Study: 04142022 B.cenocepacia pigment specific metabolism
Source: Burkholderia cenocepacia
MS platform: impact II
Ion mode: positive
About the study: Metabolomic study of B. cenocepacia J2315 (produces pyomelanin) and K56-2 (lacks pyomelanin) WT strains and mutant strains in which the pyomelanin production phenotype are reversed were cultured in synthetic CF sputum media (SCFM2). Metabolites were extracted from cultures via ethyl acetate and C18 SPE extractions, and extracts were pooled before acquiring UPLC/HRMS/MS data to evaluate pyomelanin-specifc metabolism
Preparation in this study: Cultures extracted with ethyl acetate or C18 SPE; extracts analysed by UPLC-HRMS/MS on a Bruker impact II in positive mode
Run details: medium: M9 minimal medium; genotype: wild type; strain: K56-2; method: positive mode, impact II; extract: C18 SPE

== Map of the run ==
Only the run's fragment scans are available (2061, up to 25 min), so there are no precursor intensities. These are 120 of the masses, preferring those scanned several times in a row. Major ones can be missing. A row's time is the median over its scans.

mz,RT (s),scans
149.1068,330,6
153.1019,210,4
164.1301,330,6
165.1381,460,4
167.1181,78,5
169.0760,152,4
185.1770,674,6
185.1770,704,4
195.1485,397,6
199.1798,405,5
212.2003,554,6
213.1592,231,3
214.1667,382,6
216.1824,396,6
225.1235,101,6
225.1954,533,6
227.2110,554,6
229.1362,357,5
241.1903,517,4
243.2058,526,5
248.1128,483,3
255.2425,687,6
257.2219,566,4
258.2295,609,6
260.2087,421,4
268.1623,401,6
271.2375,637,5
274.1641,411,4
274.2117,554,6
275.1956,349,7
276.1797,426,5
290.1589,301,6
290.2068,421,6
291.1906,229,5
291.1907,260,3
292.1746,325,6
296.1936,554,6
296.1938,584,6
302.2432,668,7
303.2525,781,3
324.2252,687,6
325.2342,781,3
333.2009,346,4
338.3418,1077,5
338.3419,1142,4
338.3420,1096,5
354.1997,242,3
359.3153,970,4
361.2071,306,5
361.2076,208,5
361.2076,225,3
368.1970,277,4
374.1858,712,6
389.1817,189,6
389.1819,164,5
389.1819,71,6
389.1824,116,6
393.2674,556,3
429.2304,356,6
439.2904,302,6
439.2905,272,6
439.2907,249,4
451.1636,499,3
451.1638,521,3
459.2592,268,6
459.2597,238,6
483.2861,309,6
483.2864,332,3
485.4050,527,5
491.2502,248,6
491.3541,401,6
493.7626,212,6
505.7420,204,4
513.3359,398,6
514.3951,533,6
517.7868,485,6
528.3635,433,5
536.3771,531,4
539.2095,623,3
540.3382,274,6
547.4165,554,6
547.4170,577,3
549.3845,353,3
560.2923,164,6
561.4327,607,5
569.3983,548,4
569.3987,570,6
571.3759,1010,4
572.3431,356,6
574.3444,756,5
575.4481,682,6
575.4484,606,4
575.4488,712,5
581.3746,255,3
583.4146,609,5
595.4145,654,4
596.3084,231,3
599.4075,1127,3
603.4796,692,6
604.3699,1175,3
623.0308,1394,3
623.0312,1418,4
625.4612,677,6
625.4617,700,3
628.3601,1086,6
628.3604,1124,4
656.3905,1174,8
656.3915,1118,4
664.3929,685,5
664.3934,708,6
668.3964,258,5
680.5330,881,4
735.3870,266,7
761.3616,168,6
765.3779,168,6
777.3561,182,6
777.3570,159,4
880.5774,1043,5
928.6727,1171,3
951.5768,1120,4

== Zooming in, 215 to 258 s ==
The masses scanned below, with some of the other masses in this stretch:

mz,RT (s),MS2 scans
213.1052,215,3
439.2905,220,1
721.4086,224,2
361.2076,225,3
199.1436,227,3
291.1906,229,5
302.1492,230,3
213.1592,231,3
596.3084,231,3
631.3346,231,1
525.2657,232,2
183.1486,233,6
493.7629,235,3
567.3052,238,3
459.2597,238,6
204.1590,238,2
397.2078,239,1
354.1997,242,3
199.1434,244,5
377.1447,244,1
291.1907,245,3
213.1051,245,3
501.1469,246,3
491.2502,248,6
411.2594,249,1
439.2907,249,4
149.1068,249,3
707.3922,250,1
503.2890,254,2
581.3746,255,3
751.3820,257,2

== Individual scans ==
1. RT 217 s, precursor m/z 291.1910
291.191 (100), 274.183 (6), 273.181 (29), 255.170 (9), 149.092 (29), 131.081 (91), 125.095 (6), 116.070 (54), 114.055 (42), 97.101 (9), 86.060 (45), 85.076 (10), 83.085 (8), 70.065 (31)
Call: Ion C13H27N2O5+, likely [M+H]+ of C13H26N2O5; structure open. Confidence 0.97. Likely class: Carboxylic acids and derivatives.
Possible structures for C13H26N2O5 [M+H]+ (probability): CCCCCC(O)CC(=O)N(O)CCCC(N)C(=O)O (in silico) (0.16); none of these (0.84)
Assigned peaks: 70.065 C4H8N+; 83.085 C6H11+; 85.076 C4H9N2+; 86.060 C4H8NO+; 97.101 C7H13+ loss of C6H14N2O5; 114.055 C5H8NO2+ loss of C8H19NO3; 116.070 C5H10NO2+ loss of C8H17NO3; 125.095 C8H13O+ loss of C5H14N2O4; 131.081 C5H11N2O2+ loss of C8H16O3; 149.092 C5H13N2O3+ loss of C8H14O2; 255.170 C13H23N2O3+ loss of 2 H2O; 273.181 C13H25N2O4+ loss of H2O; 291.191 C13H27N2O5+ precursor

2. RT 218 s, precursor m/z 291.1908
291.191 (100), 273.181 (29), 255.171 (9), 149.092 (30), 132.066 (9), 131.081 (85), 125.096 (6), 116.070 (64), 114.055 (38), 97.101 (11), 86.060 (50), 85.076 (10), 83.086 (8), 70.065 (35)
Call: Ion C13H27N2O5+, likely [M+H]+ of C13H26N2O5; structure open. Confidence 0.97. Likely class: Carboxylic acids and derivatives.
Possible structures for C13H26N2O5 [M+H]+ (probability): CCCCCC(O)CC(=O)N(O)CCCC(N)C(=O)O (in silico) (0.16); none of these (0.84)
Assigned peaks: 70.065 C4H8N+; 83.086 C6H11+; 85.076 C4H9N2+; 86.060 C4H8NO+; 97.101 C7H13+ loss of C6H14N2O5; 114.055 C5H8NO2+ loss of C8H19NO3; 116.070 C5H10NO2+ loss of C8H17NO3; 125.096 C8H13O+ loss of C5H14N2O4; 131.081 C5H11N2O2+ loss of C8H16O3; 132.066 C5H10NO3+ loss of C8H17NO2; 149.092 C5H13N2O3+ loss of C8H14O2; 255.171 C13H23N2O3+ loss of 2 H2O; 273.181 C13H25N2O4+ loss of H2O; 291.191 C13H27N2O5+ precursor

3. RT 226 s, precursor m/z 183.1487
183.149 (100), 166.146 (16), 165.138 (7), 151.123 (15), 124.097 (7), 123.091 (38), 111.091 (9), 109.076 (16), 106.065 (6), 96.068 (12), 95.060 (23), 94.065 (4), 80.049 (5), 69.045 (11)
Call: Composition C10H19N2O+; not identified further. Confidence 0.99.
Assigned peaks: 69.045 C3H5N2+ loss of C7H14O; 80.049 C5H6N+ loss of C5H13NO; 94.065 C6H8N+ loss of C4H11NO; 95.060 C5H7N2+ loss of C5H12O; 106.065 C7H8N+; 109.076 C6H9N2+ loss of C4H10O; 111.091 C6H11N2+ loss of C4H8O; 123.091 C7H11N2+ loss of C3H8O; 151.123 C9H15N2+ loss of CH4O; 165.138 C10H17N2+ loss of H2O; 183.149 C10H19N2O+ precursor

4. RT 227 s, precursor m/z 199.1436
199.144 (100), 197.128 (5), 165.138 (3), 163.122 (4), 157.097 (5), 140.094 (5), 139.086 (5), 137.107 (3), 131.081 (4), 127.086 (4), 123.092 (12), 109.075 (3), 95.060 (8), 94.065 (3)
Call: Best ion formula, uncertain: C10H19N2O2+. Confidence 0.76.
Assigned peaks: 94.065 C6H8N+ loss of C4H11NO2; 95.060 C5H7N2+ loss of C5H12O2; 109.075 C6H9N2+ loss of C4H10O2; 123.092 C7H11N2+ loss of C3H8O2; 127.086 C6H11N2O+ loss of C4H8O; 131.081 C5H11N2O2+ loss of C5H8; 137.107 C8H13N2+ loss of C2H6O2; 139.086 C7H11N2O+ loss of C3H8O; 157.097 C7H13N2O2+ loss of C3H6; 163.122 C10H15N2+ loss of 2 H2O; 199.144 C10H19N2O2+ precursor

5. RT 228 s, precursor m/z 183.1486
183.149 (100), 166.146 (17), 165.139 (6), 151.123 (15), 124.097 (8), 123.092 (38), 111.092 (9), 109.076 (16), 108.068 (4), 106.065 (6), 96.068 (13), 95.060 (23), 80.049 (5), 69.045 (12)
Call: Composition C10H19N2O+; not identified further. Confidence 0.99.
Assigned peaks: 69.045 C3H5N2+ loss of C7H14O; 80.049 C5H6N+ loss of C5H13NO; 95.060 C5H7N2+ loss of C5H12O; 106.065 C7H8N+; 109.076 C6H9N2+ loss of C4H10O; 111.092 C6H11N2+ loss of C4H8O; 123.092 C7H11N2+ loss of C3H8O; 151.123 C9H15N2+ loss of CH4O; 165.139 C10H17N2+ loss of H2O; 183.149 C10H19N2O+ precursor

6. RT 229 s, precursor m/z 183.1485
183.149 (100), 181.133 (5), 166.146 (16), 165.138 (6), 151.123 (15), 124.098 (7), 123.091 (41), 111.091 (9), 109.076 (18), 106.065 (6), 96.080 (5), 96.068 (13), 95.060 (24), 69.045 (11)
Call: Composition C10H19N2O+; not identified further. Confidence 0.99.
Assigned peaks: 69.045 C3H5N2+ loss of C7H14O; 95.060 C5H7N2+ loss of C5H12O; 96.080 C6H10N+ loss of C4H9NO; 106.065 C7H8N+; 109.076 C6H9N2+ loss of C4H10O; 111.091 C6H11N2+ loss of C4H8O; 123.091 C7H11N2+ loss of C3H8O; 151.123 C9H15N2+ loss of CH4O; 165.138 C10H17N2+ loss of H2O; 183.149 C10H19N2O+ precursor

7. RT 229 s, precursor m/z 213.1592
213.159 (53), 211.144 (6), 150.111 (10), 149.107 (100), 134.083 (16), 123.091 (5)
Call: Ion C11H21N2O2+, likely [M+H]+ of C11H20N2O2; structure open. Confidence 0.91.
Assigned peaks: 123.091 C7H11N2+ loss of C4H10O2; 149.107 C9H13N2+; 213.159 C11H21N2O2+ precursor

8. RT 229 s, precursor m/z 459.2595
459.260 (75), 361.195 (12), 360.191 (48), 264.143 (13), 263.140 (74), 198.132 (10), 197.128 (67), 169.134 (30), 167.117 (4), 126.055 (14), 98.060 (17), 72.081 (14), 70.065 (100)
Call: Ion C24H35N4O5+, likely [M+H]+ of C24H34N4O5; structure open. Confidence 1.00. Likely class: Polypeptides.
Possible structures for C24H34N4O5 [M+H]+ (probability): CC(C)C(N)C(=O)N1CCCC1C(=O)N1CCCC1C(=O)NC(Cc1ccccc1)C(=O)O (in silico) (0.22); none of these (0.78)
Assigned peaks: 70.065 C4H8N+; 72.081 C4H10N+; 98.060 C5H8NO+; 126.055 C6H8NO2+; 167.117 C9H15N2O+; 169.134 C9H17N2O+; 197.128 C10H17N2O2+; 263.140 C14H19N2O3+ loss of C10H16N2O2; 360.191 C19H26N3O4+ loss of C5H9NO; 459.260 C24H35N4O5+ precursor

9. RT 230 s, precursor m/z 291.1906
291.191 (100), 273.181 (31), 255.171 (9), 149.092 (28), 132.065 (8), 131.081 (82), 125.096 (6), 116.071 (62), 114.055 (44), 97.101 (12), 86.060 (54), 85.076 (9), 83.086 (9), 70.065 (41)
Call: Ion C13H27N2O5+, likely [M+H]+ of C13H26N2O5; structure open. Confidence 0.97. Likely class: Carboxylic acids and derivatives.
Possible structures for C13H26N2O5 [M+H]+ (probability): CCCCCC(O)CC(=O)N(O)CCCC(N)C(=O)O (in silico) (0.16); none of these (0.84)
Assigned peaks: 70.065 C4H8N+; 83.086 C6H11+; 85.076 C4H9N2+; 86.060 C4H8NO+; 97.101 C7H13+ loss of C6H14N2O5; 114.055 C5H8NO2+ loss of C8H19NO3; 116.071 C5H10NO2+ loss of C8H17NO3; 125.096 C8H13O+ loss of C5H14N2O4; 131.081 C5H11N2O2+ loss of C8H16O3; 132.065 C5H10NO3+ loss of C8H17NO2; 149.092 C5H13N2O3+ loss of C8H14O2; 255.171 C13H23N2O3+ loss of 2 H2O; 273.181 C13H25N2O4+ loss of H2O; 291.191 C13H27N2O5+ precursor

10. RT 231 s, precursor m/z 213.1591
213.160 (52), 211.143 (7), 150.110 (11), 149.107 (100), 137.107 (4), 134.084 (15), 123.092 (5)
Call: Ion C11H21N2O2+, likely [M+H]+ of C11H20N2O2; structure open. Confidence 0.91.
Assigned peaks: 123.092 C7H11N2+ loss of C4H10O2; 137.107 C8H13N2+ loss of C3H8O2; 149.107 C9H13N2+; 213.160 C11H21N2O2+ precursor

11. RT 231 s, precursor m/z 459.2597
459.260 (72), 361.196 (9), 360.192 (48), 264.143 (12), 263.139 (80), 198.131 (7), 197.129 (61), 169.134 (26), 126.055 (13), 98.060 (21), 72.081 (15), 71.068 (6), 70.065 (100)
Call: Ion C24H35N4O5+, likely [M+H]+ of C24H34N4O5; structure open. Confidence 1.00. Likely class: Polypeptides.
Possible structures for C24H34N4O5 [M+H]+ (probability): CC(C)C(N)C(=O)N1CCCC1C(=O)N1CCCC1C(=O)NC(Cc1ccccc1)C(=O)O (in silico) (0.22); none of these (0.78)
Assigned peaks: 70.065 C4H8N+; 72.081 C4H10N+; 98.060 C5H8NO+; 126.055 C6H8NO2+; 169.134 C9H17N2O+; 197.129 C10H17N2O2+; 263.139 C14H19N2O3+ loss of C10H16N2O2; 360.192 C19H26N3O4+ loss of C5H9NO; 459.260 C24H35N4O5+ precursor

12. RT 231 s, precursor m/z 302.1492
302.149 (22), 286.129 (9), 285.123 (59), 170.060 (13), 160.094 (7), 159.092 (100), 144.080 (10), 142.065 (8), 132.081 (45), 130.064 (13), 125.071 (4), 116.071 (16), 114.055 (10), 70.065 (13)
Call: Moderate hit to trp-pro, NC(Cc1c[nH]c2ccccc12)C(=O)N1CCCC1C(=O)O; C16H19N3O3 as [M+H]+. The formula is firmer than the structure. Class: Carboxylic acids and derivatives.
Assigned peaks: 132.081 C9H10N+ loss of C7H10N2O3; 144.080 C10H10N+ loss of C6H10N2O3; 159.092 C10H11N2+ loss of C6H9NO3; 170.060 C11H8NO+ loss of C5H12N2O2; 285.123 C16H17N2O3+ loss of NH3; 302.149 C16H20N3O3+ precursor

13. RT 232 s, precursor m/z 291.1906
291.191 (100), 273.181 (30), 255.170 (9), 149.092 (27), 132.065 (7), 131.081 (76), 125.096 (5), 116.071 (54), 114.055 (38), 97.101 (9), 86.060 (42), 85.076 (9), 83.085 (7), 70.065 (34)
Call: Ion C13H27N2O5+, likely [M+H]+ of C13H26N2O5; structure open. Confidence 0.97. Likely class: Carboxylic acids and derivatives.
Possible structures for C13H26N2O5 [M+H]+ (probability): CCCCCC(O)CC(=O)N(O)CCCC(N)C(=O)O (in silico) (0.16); none of these (0.84)
Assigned peaks: 70.065 C4H8N+; 83.085 C6H11+; 85.076 C4H9N2+; 86.060 C4H8NO+; 97.101 C7H13+ loss of C6H14N2O5; 114.055 C5H8NO2+ loss of C8H19NO3; 116.071 C5H10NO2+ loss of C8H17NO3; 125.096 C8H13O+ loss of C5H14N2O4; 131.081 C5H11N2O2+ loss of C8H16O3; 132.065 C5H10NO3+ loss of C8H17NO2; 149.092 C5H13N2O3+ loss of C8H14O2; 255.170 C13H23N2O3+ loss of 2 H2O; 273.181 C13H25N2O4+ loss of H2O; 291.191 C13H27N2O5+ precursor

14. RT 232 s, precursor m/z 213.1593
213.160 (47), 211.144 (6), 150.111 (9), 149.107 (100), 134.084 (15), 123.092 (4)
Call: Ion C11H21N2O2+, likely [M+H]+ of C11H20N2O2; structure open. Confidence 0.90.
Assigned peaks: 123.092 C7H11N2+ loss of C4H10O2; 149.107 C9H13N2+; 213.160 C11H21N2O2+ precursor

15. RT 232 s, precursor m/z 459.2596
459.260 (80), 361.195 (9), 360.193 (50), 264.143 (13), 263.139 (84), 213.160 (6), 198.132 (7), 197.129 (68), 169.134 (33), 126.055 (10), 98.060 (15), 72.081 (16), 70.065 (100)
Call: Ion C24H35N4O5+, likely [M+H]+ of C24H34N4O5; structure open. Confidence 1.00. Likely class: Polypeptides.
Possible structures for C24H34N4O5 [M+H]+ (probability): CC(C)C(N)C(=O)N1CCCC1C(=O)N1CCCC1C(=O)NC(Cc1ccccc1)C(=O)O (in silico) (0.22); none of these (0.78)
Assigned peaks: 70.065 C4H8N+; 72.081 C4H10N+; 98.060 C5H8NO+; 126.055 C6H8NO2+; 169.134 C9H17N2O+; 197.129 C10H17N2O2+; 213.160 C11H21N2O2+; 263.139 C14H19N2O3+ loss of C10H16N2O2; 360.193 C19H26N3O4+ loss of C5H9NO; 459.260 C24H35N4O5+ precursor

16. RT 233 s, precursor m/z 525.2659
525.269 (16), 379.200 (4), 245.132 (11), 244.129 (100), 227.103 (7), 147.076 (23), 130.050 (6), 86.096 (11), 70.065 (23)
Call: Ion C23H37N6O8+, likely [M+H]+ of C23H36N6O8; structure open. Confidence 0.93. Likely class: Polypeptides.
Possible structures for C23H36N6O8 [M+H]+ (probability): CC(C)CC(NC(=O)CNC(=O)C1CCC(=O)N1)C(=O)N1CCCC1C(=O)NC(CCC(N)=O)C(=O)O (in silico) (0.09); CCC(C)C(NC(=O)CNC(=O)C1CCC(=O)N1)C(=O)N1CCCC1C(=O)NC(CCC(N)=O)C(=O)O (in silico) (0.04); none of these (0.87)
Assigned peaks: 70.065 C4H8N+; 86.096 C5H12N+; 130.050 C5H8NO3+; 147.076 C5H11N2O3+; 244.129 C10H18N3O4+; 525.269 C23H37N6O8+ precursor

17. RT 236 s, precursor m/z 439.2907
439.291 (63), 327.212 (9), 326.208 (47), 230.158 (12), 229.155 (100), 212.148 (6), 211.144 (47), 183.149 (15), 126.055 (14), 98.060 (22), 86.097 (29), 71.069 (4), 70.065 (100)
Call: Ion C22H39N4O5+, likely [M+H]+ of C22H38N4O5; structure open. Confidence 0.99. Likely class: Polypeptides.
Possible structures for C22H38N4O5 [M+H]+ (probability): CC(C)CC(N)C(=O)N1CCCC1C(=O)N1CCCC1C(=O)NC(CC(C)C)C(=O)O (0.04); CCC(C)C(NC(=O)C1CCCN1C(=O)C1CCCN1C(=O)C(N)CC(C)C)C(=O)O (in silico) (0.04); CCC(C)C(N)C(=O)N1CCCC1C(=O)N1CCCC1C(=O)NC(C(=O)O)C(C)CC (in silico) (0.03); CCC(C)C(N)C(=O)N1CCCC1C(=O)N1CCCC1C(=O)NC(CC(C)C)C(=O)O (in silico) (0.03); none of these (0.86)
Assigned peaks: 70.065 C4H8N+; 86.097 C5H12N+; 98.060 C5H8NO+; 126.055 C6H8NO2+; 183.149 C10H19N2O+; 211.144 C11H19N2O2+; 229.155 C11H21N2O3+; 326.208 C16H28N3O4+ loss of C6H11NO; 439.291 C22H39N4O5+ precursor

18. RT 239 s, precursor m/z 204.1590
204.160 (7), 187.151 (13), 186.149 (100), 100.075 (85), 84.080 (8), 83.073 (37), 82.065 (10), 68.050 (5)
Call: Composition C10H22NO3+; not identified further. Confidence 0.98.
Assigned peaks: 68.050 C4H6N+; 82.065 C5H8N+; 84.080 C5H10N+ loss of C5H12O3; 100.075 C5H10NO+ loss of C5H12O2; 186.149 C10H20NO2+ loss of H2O; 204.160 C10H22NO3+ precursor

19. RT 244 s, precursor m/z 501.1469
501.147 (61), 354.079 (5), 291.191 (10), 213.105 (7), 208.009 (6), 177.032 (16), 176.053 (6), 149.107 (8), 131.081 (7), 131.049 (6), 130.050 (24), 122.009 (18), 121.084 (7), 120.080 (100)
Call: Ion C20H29N4O7S2+, likely [M+H]+ of C20H28N4O7S2; structure open. Confidence 0.93. Likely class: Polypeptides.
Possible structures for C20H28N4O7S2 [M+H]+ (probability): CSSCC(NC(=O)CCC(NC(=O)C(N)Cc1ccccc1)C(=O)O)C(=O)NCC(=O)O (in silico) (0.13); none of these (0.87)
Assigned peaks: 120.080 C8H10N+; 130.050 C5H8NO3+; 131.049 C9H7O+; 131.081 C5H11N2O2+; 149.107 C9H13N2+; 176.053 C10H10NS+; 208.009 C6H10NO3S2+; 213.105 C10H17N2OS+; 501.147 C20H29N4O7S2+ precursor

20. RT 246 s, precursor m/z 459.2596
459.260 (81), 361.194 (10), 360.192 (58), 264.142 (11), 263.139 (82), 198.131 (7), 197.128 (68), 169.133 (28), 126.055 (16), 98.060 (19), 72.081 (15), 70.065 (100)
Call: Ion C24H35N4O5+, likely [M+H]+ of C24H34N4O5; structure open. Confidence 1.00. Likely class: Polypeptides.
Possible structures for C24H34N4O5 [M+H]+ (probability): CC(C)C(N)C(=O)N1CCCC1C(=O)N1CCCC1C(=O)NC(Cc1ccccc1)C(=O)O (in silico) (0.22); none of these (0.78)
Assigned peaks: 70.065 C4H8N+; 72.081 C4H10N+; 98.060 C5H8NO+; 126.055 C6H8NO2+; 169.133 C9H17N2O+; 197.128 C10H17N2O2+; 263.139 C14H19N2O3+ loss of C10H16N2O2; 360.192 C19H26N3O4+ loss of C5H9NO; 459.260 C24H35N4O5+ precursor

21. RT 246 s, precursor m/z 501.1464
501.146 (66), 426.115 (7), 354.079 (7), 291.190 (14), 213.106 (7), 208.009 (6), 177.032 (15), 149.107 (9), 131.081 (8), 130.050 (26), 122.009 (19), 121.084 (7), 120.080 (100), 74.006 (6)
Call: Ion C20H29N4O7S2+, likely [M+H]+ of C20H28N4O7S2; structure open. Confidence 0.93. Likely class: Polypeptides.
Possible structures for C20H28N4O7S2 [M+H]+ (probability): CSSCC(NC(=O)CCC(NC(=O)C(N)Cc1ccccc1)C(=O)O)C(=O)NCC(=O)O (in silico) (0.13); none of these (0.87)
Assigned peaks: 74.006 C2H4NS+; 120.080 C8H10N+; 130.050 C5H8NO3+; 131.081 C5H11N2O2+; 149.107 C9H13N2+; 208.009 C6H10NO3S2+; 213.106 C10H17N2OS+; 426.115 C18H24N3O5S2+ loss of C2H5NO2; 501.146 C20H29N4O7S2+ precursor

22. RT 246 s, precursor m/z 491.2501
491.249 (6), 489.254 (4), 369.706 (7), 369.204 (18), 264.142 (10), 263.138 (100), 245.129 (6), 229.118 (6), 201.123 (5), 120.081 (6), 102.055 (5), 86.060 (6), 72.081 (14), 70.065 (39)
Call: Ion C24H35N4O7+, likely [M+H]+ of C24H34N4O7; structure open. Confidence 0.97. Likely class: Carboxylic acids and derivatives.
Possible structures for C24H34N4O7 [M+H]+ (probability): CC(C)C(N)C(=O)NC(CCC(=O)O)C(=O)N1CCCC1C(=O)NC(Cc1ccccc1)C(=O)O (in silico) (0.21); none of these (0.79)
Assigned peaks: 70.065 C4H8N+; 72.081 C4H10N+; 86.060 C4H8NO+; 102.055 C4H8NO2+; 120.081 C8H10N+; 201.123 C9H17N2O3+; 229.118 C10H17N2O4+; 245.129 C14H17N2O2+; 263.138 C14H19N2O3+; 491.249 C24H35N4O7+ precursor

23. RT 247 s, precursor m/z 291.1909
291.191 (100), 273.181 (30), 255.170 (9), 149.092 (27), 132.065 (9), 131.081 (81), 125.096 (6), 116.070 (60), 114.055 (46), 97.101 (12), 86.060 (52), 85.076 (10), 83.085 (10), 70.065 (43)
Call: Composition C13H27N2O5+; not identified further. Confidence 0.99. Likely class: Carboxylic acids and derivatives.
Assigned peaks: 70.065 C4H8N+; 83.085 C6H11+; 85.076 C4H9N2+; 86.060 C4H8NO+; 97.101 C7H13+ loss of C6H14N2O5; 114.055 C5H8NO2+ loss of C8H19NO3; 116.070 C5H10NO2+ loss of C8H17NO3; 125.096 C8H13O+ loss of C5H14N2O4; 131.081 C5H11N2O2+ loss of C8H16O3; 132.065 C5H10NO3+ loss of C8H17NO2; 149.092 C5H13N2O3+ loss of C8H14O2; 255.170 C13H23N2O3+ loss of 2 H2O; 273.181 C13H25N2O4+ loss of H2O; 291.191 C13H27N2O5+ precursor

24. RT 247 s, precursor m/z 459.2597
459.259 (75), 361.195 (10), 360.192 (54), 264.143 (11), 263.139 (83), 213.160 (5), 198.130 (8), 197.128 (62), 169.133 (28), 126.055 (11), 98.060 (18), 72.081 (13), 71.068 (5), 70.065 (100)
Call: Ion C24H35N4O5+, likely [M+H]+ of C24H34N4O5; structure open. Confidence 1.00. Likely class: Polypeptides.
Possible structures for C24H34N4O5 [M+H]+ (probability): CC(C)C(N)C(=O)N1CCCC1C(=O)N1CCCC1C(=O)NC(Cc1ccccc1)C(=O)O (in silico) (0.22); none of these (0.78)
Assigned peaks: 70.065 C4H8N+; 72.081 C4H10N+; 98.060 C5H8NO+; 126.055 C6H8NO2+; 169.133 C9H17N2O+; 197.128 C10H17N2O2+; 213.160 C11H21N2O2+; 263.139 C14H19N2O3+ loss of C10H16N2O2; 360.192 C19H26N3O4+ loss of C5H9NO; 459.259 C24H35N4O5+ precursor

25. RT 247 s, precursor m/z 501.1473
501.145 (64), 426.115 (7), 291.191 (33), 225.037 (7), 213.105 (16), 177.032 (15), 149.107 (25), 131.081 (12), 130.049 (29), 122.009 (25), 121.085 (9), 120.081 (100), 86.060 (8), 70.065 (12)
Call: Ion C20H29N4O7S2+, likely [M+H]+ of C20H28N4O7S2; structure open. Confidence 0.91. Likely class: Polypeptides.
Possible structures for C20H28N4O7S2 [M+H]+ (probability): CSSCC(NC(=O)CCC(NC(=O)C(N)Cc1ccccc1)C(=O)O)C(=O)NCC(=O)O (in silico) (0.13); none of these (0.87)
Assigned peaks: 70.065 C4H8N+; 86.060 C4H8NO+; 120.081 C8H10N+; 130.049 C5H8NO3+; 131.081 C5H11N2O2+; 149.107 C9H13N2+; 177.032 C5H9N2O3S+; 213.105 C10H17N2OS+; 426.115 C18H24N3O5S2+ loss of C2H5NO2; 501.145 C20H29N4O7S2+ precursor

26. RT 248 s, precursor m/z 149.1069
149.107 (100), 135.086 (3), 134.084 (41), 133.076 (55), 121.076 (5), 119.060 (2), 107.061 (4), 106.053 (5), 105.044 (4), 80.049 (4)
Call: Level 3: related to the [M+H]+ ion of 2,3-Diethylpyrazine, CCc1nccnc1CC, with +C (+12.0000 Da). 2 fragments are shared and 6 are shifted. Formula C9H12N2, [M+H]+.
Assigned peaks: 80.049 C5H6N+ loss of C4H7N; 105.044 C6H5N2+ loss of C3H8; 107.061 C6H7N2+ loss of C3H6; 119.060 C7H7N2+ loss of C2H6; 121.076 C7H9N2+ loss of C2H4; 133.076 C8H9N2+ loss of CH4; 149.107 C9H13N2+ precursor

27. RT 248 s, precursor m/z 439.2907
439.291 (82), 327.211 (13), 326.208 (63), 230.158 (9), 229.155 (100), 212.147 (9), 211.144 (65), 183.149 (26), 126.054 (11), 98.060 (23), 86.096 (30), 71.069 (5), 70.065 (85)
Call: Ion C22H39N4O5+, likely [M+H]+ of C22H38N4O5; structure open. Confidence 0.99. Likely class: Polypeptides.
Possible structures for C22H38N4O5 [M+H]+ (probability): CC(C)CC(N)C(=O)N1CCCC1C(=O)N1CCCC1C(=O)NC(CC(C)C)C(=O)O (0.04); CCC(C)C(NC(=O)C1CCCN1C(=O)C1CCCN1C(=O)C(N)CC(C)C)C(=O)O (in silico) (0.04); CCC(C)C(N)C(=O)N1CCCC1C(=O)N1CCCC1C(=O)NC(C(=O)O)C(C)CC (in silico) (0.03); CCC(C)C(N)C(=O)N1CCCC1C(=O)N1CCCC1C(=O)NC(CC(C)C)C(=O)O (in silico) (0.03); none of these (0.86)
Assigned peaks: 70.065 C4H8N+; 86.096 C5H12N+; 98.060 C5H8NO+; 126.054 C6H8NO2+; 183.149 C10H19N2O+; 211.144 C11H19N2O2+; 229.155 C11H21N2O3+; 326.208 C16H28N3O4+ loss of C6H11NO; 439.291 C22H39N4O5+ precursor

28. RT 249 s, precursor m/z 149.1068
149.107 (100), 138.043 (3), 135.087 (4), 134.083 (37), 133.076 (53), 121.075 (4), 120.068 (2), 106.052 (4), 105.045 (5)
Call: Composition C9H13N2+; not identified further. Confidence 0.99. Likely class: Diazines.
Assigned peaks: 105.045 C6H5N2+ loss of C3H8; 121.075 C7H9N2+ loss of C2H4; 133.076 C8H9N2+ loss of CH4; 149.107 C9H13N2+ precursor

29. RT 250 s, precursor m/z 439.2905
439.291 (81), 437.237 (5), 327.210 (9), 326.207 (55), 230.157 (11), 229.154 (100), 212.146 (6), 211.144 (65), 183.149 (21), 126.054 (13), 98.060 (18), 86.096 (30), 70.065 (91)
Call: Ion C22H39N4O5+, likely [M+H]+ of C22H38N4O5; structure open. Confidence 0.99. Likely class: Polypeptides.
Possible structures for C22H38N4O5 [M+H]+ (probability): CC(C)CC(N)C(=O)N1CCCC1C(=O)N1CCCC1C(=O)NC(CC(C)C)C(=O)O (0.04); CCC(C)C(NC(=O)C1CCCN1C(=O)C1CCCN1C(=O)C(N)CC(C)C)C(=O)O (in silico) (0.04); CCC(C)C(N)C(=O)N1CCCC1C(=O)N1CCCC1C(=O)NC(C(=O)O)C(C)CC (in silico) (0.03); CCC(C)C(N)C(=O)N1CCCC1C(=O)N1CCCC1C(=O)NC(CC(C)C)C(=O)O (in silico) (0.03); none of these (0.86)
Assigned peaks: 70.065 C4H8N+; 86.096 C5H12N+; 98.060 C5H8NO+; 126.054 C6H8NO2+; 183.149 C10H19N2O+; 211.144 C11H19N2O2+; 229.154 C11H21N2O3+; 326.207 C16H28N3O4+ loss of C6H11NO; 439.291 C22H39N4O5+ precursor

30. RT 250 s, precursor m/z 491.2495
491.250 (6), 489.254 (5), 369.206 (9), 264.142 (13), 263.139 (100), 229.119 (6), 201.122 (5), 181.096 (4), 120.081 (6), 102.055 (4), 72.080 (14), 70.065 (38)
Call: Ion C24H35N4O7+, likely [M+H]+ of C24H34N4O7; structure open. Confidence 0.99. Likely class: Carboxylic acids and derivatives.
Possible structures for C24H34N4O7 [M+H]+ (probability): CC(C)C(N)C(=O)NC(CCC(=O)O)C(=O)N1CCCC1C(=O)NC(Cc1ccccc1)C(=O)O (in silico) (0.21); none of these (0.79)
Assigned peaks: 70.065 C4H8N+; 72.080 C4H10N+; 102.055 C4H8NO2+; 120.081 C8H10N+; 181.096 C9H13N2O2+; 201.122 C9H17N2O3+; 229.119 C10H17N2O4+; 263.139 C14H19N2O3+; 491.250 C24H35N4O7+ precursor

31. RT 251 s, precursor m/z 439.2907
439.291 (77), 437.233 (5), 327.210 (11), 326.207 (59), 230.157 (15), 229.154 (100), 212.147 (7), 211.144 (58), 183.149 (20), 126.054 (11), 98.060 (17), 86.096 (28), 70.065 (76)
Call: Ion C22H39N4O5+, likely [M+H]+ of C22H38N4O5; structure open. Confidence 0.99. Likely class: Polypeptides.
Possible structures for C22H38N4O5 [M+H]+ (probability): CC(C)CC(N)C(=O)N1CCCC1C(=O)N1CCCC1C(=O)NC(CC(C)C)C(=O)O (0.04); CCC(C)C(NC(=O)C1CCCN1C(=O)C1CCCN1C(=O)C(N)CC(C)C)C(=O)O (in silico) (0.04); CCC(C)C(N)C(=O)N1CCCC1C(=O)N1CCCC1C(=O)NC(C(=O)O)C(C)CC (in silico) (0.03); CCC(C)C(N)C(=O)N1CCCC1C(=O)N1CCCC1C(=O)NC(CC(C)C)C(=O)O (in silico) (0.03); none of these (0.86)
Assigned peaks: 70.065 C4H8N+; 86.096 C5H12N+; 98.060 C5H8NO+; 126.054 C6H8NO2+; 183.149 C10H19N2O+; 211.144 C11H19N2O2+; 229.154 C11H21N2O3+; 326.207 C16H28N3O4+ loss of C6H11NO; 439.291 C22H39N4O5+ precursor

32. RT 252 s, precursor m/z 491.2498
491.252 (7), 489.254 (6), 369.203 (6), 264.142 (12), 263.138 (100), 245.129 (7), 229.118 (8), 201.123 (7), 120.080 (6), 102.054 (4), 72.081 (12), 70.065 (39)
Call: Ion C24H35N4O7+, likely [M+H]+ of C24H34N4O7; structure open. Confidence 0.99. Likely class: Carboxylic acids and derivatives.
Possible structures for C24H34N4O7 [M+H]+ (probability): CC(C)C(N)C(=O)NC(CCC(=O)O)C(=O)N1CCCC1C(=O)NC(Cc1ccccc1)C(=O)O (in silico) (0.21); none of these (0.79)
Assigned peaks: 70.065 C4H8N+; 72.081 C4H10N+; 102.054 C4H8NO2+; 120.080 C8H10N+; 201.123 C9H17N2O3+; 229.118 C10H17N2O4+; 245.129 C14H17N2O2+; 263.138 C14H19N2O3+; 491.252 C24H35N4O7+ precursor

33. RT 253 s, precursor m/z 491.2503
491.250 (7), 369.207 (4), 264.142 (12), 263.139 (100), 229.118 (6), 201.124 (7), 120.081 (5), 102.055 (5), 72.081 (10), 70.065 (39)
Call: Ion C24H35N4O7+, likely [M+H]+ of C24H34N4O7; structure open. Confidence 0.99. Likely class: Carboxylic acids and derivatives.
Possible structures for C24H34N4O7 [M+H]+ (probability): CC(C)C(N)C(=O)NC(CCC(=O)O)C(=O)N1CCCC1C(=O)NC(Cc1ccccc1)C(=O)O (in silico) (0.21); none of these (0.79)
Assigned peaks: 70.065 C4H8N+; 72.081 C4H10N+; 102.055 C4H8NO2+; 120.081 C8H10N+; 201.124 C9H17N2O3+; 229.118 C10H17N2O4+; 263.139 C14H19N2O3+; 491.250 C24H35N4O7+ precursor

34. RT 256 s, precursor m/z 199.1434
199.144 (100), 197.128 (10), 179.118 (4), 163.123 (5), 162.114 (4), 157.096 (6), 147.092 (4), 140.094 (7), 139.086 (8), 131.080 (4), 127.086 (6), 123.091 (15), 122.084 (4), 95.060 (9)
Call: Best ion formula, uncertain: C10H19N2O2+. Confidence 0.69.
Assigned peaks: 95.060 C5H7N2+ loss of C5H12O2; 123.091 C7H11N2+ loss of C3H8O2; 127.086 C6H11N2O+ loss of C4H8O; 131.080 C5H11N2O2+ loss of C5H8; 139.086 C7H11N2O+ loss of C3H8O; 147.092 C9H11N2+; 157.096 C7H13N2O2+ loss of C3H6; 163.123 C10H15N2+ loss of 2 H2O; 199.144 C10H19N2O2+ precursor

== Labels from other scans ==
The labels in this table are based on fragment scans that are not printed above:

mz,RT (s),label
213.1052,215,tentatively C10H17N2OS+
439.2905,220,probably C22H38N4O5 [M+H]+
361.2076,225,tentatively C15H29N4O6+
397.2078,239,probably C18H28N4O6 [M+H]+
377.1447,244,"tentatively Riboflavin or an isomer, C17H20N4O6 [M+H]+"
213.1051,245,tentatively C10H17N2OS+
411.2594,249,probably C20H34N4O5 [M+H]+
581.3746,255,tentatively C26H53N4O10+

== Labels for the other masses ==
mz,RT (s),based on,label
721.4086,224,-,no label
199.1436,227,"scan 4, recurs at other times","tentatively C10H19N2O2+ (perhaps background, or a peak's tail)"
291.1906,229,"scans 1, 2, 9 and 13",probably C13H26N2O5 [M+H]+
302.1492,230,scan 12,"tentatively trp-pro or an isomer, C16H19N3O3 [M+H]+"
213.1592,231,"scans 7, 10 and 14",probably C11H20N2O2 [M+H]+
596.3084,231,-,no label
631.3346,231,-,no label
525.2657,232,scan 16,probably C23H36N6O8 [M+H]+
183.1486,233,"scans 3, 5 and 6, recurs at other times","C10H19N2O+ (perhaps background, or a peak's tail)"
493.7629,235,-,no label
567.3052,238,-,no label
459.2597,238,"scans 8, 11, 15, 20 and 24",probably C24H34N4O5 [M+H]+
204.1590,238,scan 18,C10H22NO3+
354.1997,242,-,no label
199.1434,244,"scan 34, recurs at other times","tentatively C10H19N2O2+ (perhaps background, or a peak's tail)"
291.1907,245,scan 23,C13H27N2O5+
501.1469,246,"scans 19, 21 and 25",probably C20H28N4O7S2 [M+H]+
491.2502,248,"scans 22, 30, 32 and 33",probably C24H34N4O7 [M+H]+
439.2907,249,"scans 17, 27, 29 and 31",probably C22H38N4O5 [M+H]+
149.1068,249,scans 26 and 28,probably C9H12N2 [M+H]+
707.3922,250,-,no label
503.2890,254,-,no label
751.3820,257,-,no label